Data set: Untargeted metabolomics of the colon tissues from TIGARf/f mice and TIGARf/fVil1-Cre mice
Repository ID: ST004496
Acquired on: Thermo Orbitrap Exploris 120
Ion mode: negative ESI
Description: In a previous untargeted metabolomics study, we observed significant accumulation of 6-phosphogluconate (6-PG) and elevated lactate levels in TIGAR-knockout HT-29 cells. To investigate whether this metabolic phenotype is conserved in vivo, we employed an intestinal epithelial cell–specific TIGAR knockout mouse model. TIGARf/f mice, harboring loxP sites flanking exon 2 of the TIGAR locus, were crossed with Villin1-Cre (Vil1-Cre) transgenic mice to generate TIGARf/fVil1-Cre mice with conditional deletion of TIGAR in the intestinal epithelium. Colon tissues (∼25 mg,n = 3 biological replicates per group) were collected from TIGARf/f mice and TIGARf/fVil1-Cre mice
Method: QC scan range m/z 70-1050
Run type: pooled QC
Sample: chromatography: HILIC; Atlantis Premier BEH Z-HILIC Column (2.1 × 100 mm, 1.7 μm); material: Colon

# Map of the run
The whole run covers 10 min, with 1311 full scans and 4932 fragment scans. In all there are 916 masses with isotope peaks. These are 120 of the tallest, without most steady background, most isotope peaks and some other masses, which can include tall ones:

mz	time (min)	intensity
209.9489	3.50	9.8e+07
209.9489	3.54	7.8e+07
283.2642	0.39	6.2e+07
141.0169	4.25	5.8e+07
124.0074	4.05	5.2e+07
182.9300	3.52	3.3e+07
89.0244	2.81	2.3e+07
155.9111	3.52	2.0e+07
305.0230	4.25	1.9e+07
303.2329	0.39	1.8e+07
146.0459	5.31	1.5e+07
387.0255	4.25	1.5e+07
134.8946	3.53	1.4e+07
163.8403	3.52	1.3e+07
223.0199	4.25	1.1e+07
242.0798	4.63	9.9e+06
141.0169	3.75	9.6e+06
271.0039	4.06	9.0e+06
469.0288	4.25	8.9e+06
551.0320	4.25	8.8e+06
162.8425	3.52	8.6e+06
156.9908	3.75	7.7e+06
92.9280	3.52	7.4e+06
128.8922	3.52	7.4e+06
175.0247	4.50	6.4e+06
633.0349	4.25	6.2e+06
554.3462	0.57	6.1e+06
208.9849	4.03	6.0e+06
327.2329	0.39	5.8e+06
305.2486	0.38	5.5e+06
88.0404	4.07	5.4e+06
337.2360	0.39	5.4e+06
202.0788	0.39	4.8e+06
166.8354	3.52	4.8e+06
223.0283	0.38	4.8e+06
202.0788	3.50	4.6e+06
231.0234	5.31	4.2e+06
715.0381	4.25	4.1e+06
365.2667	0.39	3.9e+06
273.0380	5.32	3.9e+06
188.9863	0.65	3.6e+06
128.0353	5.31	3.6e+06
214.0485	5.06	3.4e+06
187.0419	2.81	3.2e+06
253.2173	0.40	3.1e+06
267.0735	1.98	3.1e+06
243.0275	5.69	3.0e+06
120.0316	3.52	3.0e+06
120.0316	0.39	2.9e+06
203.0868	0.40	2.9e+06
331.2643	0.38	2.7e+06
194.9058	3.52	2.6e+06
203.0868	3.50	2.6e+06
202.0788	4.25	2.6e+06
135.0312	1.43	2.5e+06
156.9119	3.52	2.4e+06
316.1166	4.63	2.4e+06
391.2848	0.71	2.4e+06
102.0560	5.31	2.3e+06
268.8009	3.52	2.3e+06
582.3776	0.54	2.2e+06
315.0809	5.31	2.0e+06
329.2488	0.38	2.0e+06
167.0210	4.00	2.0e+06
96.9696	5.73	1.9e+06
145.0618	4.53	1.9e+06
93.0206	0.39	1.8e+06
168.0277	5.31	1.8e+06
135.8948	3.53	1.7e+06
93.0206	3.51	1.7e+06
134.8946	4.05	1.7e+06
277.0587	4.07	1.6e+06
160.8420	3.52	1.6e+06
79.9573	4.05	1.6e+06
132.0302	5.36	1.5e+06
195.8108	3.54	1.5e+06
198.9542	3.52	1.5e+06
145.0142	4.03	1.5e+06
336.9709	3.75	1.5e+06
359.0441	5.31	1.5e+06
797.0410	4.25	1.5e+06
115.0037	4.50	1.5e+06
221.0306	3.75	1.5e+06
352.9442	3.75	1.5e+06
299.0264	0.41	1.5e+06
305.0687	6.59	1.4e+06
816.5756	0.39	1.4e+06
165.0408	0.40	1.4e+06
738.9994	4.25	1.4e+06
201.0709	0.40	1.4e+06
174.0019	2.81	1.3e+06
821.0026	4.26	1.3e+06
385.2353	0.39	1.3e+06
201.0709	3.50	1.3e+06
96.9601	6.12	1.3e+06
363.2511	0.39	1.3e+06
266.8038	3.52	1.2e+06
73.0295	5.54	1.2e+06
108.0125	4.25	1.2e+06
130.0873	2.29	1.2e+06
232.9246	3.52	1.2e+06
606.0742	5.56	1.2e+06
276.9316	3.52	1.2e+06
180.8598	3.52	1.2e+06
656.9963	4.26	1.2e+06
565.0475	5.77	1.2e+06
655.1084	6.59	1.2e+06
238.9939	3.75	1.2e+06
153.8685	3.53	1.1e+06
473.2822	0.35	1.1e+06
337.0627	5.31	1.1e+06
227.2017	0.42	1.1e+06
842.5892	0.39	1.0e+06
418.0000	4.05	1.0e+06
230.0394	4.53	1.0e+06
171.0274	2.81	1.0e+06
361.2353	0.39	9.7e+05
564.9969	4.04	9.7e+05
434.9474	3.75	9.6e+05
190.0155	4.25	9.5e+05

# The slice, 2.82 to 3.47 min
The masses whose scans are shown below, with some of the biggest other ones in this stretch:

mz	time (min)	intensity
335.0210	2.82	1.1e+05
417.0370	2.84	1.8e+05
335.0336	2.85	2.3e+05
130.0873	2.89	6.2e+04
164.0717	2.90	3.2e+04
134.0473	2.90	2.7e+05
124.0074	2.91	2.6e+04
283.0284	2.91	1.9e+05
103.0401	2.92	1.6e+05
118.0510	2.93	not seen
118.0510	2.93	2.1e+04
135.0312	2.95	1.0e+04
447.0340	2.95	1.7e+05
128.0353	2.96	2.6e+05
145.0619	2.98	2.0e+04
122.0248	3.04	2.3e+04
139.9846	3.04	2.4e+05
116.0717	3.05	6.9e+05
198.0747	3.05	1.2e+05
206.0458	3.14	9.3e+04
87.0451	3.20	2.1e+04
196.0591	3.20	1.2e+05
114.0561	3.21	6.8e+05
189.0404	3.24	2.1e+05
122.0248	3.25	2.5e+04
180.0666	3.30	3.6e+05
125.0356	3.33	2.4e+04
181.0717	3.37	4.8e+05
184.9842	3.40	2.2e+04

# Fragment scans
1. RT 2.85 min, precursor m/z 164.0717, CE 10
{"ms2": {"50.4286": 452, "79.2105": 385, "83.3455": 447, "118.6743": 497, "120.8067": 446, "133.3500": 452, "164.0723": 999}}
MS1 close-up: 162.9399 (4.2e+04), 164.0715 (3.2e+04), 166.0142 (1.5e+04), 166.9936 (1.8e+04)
Tentative composition C9H10NO2-. A better scan would help confirm this. Some main peaks are unassigned, so the spectrum may be mixed.

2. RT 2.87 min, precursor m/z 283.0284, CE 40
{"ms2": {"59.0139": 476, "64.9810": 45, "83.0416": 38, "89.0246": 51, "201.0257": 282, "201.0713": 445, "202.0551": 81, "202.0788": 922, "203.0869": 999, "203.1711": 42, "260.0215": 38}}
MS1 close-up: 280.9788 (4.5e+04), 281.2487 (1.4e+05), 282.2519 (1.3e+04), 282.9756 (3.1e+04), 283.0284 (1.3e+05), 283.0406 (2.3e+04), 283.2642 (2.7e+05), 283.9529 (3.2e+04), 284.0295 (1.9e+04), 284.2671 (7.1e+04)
Low-mass fragments fit 89.0246 C3H5O3-, 59.0139 C2H3O2-. The spectrum may be mixed.

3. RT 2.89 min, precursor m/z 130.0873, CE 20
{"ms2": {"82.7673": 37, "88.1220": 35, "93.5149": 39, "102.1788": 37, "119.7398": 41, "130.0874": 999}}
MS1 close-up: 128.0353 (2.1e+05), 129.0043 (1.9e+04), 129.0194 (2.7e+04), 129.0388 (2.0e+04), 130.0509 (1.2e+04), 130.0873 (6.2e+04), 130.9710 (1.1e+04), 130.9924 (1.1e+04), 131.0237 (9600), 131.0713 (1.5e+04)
The ion is C6H12NO2-. A better scan would help confirm this.

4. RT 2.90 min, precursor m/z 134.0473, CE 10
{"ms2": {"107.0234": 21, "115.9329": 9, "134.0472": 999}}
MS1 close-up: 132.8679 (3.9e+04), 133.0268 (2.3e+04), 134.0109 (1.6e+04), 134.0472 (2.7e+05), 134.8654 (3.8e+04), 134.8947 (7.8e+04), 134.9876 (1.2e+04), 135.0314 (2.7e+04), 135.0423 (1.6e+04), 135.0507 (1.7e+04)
The ion is C5H4N5-. A better scan would help confirm this. Confidence 0.97.

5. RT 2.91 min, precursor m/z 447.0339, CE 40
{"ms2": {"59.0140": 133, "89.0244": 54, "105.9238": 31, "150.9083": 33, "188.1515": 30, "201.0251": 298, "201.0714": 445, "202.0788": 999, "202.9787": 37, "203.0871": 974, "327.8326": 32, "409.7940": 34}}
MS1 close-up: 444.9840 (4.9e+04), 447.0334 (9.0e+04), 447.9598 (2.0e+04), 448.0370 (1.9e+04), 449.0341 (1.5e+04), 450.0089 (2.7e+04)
Low-mass fragments fit 89.0244 C3H5O3-, 59.0140 C2H3O2-. Ranked ion formulas (unconfirmed): C16H16O13P-, score 0.44.

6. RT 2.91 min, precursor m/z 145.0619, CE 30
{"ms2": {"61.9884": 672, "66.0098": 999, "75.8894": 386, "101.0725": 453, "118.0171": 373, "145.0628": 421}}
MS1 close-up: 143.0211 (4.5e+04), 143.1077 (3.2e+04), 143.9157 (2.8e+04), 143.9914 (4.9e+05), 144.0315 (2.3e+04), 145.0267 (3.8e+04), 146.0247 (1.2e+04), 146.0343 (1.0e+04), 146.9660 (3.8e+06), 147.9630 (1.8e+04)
The ion is C5H9N2O3-.

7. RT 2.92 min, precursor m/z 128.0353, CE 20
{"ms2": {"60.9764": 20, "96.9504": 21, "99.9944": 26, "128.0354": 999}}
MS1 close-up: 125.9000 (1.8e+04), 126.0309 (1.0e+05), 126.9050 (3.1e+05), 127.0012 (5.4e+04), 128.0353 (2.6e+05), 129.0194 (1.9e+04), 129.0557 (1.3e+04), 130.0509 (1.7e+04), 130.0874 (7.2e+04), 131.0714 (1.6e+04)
Tentative composition C5H6NO3-.

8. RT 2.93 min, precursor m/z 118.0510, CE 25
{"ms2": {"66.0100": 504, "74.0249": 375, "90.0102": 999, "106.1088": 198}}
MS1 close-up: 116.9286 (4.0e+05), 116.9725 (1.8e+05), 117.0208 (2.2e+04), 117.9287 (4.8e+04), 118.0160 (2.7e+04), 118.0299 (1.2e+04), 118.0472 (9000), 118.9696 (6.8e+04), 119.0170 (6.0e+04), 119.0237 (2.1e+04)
The ion is C4H8NO3-.

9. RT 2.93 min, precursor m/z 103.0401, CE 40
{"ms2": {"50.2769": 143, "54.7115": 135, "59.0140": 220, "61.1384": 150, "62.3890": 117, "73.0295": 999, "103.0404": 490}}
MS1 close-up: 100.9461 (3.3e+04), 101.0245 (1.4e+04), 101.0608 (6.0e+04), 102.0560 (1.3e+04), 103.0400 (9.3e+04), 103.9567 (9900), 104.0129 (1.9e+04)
The ion is C4H7O3-. Confidence 1.00.
Annotated peaks:
- 103.0404 C4H7O3- (precursor)
- 73.0295 C3H5O2- (loss of CH2O)
- 59.0140 C2H3O2- (loss of C2H4O)

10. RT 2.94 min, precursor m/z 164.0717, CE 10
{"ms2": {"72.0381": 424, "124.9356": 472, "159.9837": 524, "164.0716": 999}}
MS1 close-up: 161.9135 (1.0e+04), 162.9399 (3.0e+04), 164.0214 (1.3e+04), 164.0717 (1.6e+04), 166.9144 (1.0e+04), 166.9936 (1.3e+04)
Tentative composition C9H10NO2-.

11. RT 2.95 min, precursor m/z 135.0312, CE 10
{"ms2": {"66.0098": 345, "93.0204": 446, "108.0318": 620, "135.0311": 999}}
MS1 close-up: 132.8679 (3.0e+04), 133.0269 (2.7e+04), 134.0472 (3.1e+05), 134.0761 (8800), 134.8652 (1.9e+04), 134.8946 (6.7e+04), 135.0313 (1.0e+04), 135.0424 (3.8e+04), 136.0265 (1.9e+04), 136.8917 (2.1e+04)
The ion is C5H3N4O-. Confidence 1.00. The spectrum may be mixed.

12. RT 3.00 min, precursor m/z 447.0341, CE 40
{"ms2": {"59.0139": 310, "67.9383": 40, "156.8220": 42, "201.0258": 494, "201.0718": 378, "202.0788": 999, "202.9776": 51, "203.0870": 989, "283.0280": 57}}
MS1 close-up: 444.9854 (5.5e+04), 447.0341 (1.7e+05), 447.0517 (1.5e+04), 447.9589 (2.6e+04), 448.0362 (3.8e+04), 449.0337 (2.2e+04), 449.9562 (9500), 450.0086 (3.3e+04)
Low-mass fragments fit 59.0139 C2H3O2-.

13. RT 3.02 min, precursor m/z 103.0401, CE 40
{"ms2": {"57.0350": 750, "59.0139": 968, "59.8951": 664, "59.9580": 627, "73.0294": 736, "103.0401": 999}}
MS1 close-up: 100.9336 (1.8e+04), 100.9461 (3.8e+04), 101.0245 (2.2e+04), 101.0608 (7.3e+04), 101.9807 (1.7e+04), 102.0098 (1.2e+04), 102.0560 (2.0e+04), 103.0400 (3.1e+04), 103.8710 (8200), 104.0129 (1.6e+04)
The ion is C4H7O3-. Confidence 1.00.
Annotated peaks:
- 103.0401 C4H7O3- (precursor)
- 73.0294 C3H5O2- (loss of CH2O)
- 59.0139 C2H3O2- (loss of C2H4O)
- 57.0350 C3H5O- (loss of CH2O2)

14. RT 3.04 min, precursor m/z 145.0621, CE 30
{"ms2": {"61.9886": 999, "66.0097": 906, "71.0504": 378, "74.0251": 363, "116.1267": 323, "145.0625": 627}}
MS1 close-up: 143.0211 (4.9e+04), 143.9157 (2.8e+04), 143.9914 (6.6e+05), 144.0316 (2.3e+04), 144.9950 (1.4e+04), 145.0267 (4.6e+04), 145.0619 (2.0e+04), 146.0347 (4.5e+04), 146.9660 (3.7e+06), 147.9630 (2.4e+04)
The ion is C5H9N2O3-. Confidence 0.99.
Annotated peaks:
- 145.0625 C5H9N2O3- (precursor)
- 74.0251 C2H4NO2- (loss of C3H5NO)
- 71.0504 C4H7O- (loss of CH2N2O2)

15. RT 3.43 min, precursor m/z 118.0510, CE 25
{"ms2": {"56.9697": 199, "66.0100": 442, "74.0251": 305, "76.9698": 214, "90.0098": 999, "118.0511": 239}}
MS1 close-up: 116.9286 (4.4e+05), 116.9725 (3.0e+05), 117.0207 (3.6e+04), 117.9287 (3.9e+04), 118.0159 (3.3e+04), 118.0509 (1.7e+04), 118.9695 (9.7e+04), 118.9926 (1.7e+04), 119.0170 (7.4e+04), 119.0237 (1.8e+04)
The ion is C4H8NO3-. A better scan would help confirm this. The spectrum may be mixed.

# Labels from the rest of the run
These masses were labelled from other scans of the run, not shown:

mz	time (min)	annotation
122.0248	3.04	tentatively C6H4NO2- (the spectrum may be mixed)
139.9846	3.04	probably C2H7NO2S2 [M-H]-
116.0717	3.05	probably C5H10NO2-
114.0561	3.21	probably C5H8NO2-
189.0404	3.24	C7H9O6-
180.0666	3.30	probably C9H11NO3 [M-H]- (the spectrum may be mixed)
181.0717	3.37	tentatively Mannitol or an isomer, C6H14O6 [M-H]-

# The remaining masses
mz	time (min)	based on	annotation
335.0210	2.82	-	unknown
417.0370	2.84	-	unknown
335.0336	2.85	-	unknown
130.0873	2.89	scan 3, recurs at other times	probably C6H12NO2- (perhaps background, or a peak's tail)
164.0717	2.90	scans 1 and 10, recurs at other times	tentatively C9H10NO2- (the spectrum may be mixed) (perhaps background, or a peak's tail)
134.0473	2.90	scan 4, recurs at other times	probably C5H4N5- (perhaps background, or a peak's tail)
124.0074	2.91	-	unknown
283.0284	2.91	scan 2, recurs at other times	unknown (perhaps background, or a peak's tail)
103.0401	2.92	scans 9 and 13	C4H7O3-
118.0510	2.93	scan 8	probably C4H8NO3- (not in the survey scan, so doubtful)
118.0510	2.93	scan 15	probably C4H8NO3- (the spectrum may be mixed)
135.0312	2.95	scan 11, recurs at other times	C5H3N4O- (the spectrum may be mixed) (perhaps background, or a peak's tail)
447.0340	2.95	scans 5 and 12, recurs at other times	unknown (perhaps background, or a peak's tail)
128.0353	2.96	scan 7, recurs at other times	tentatively C5H6NO3- (perhaps background, or a peak's tail)
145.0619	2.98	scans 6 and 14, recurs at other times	probably C5H9N2O3- (perhaps background, or a peak's tail)
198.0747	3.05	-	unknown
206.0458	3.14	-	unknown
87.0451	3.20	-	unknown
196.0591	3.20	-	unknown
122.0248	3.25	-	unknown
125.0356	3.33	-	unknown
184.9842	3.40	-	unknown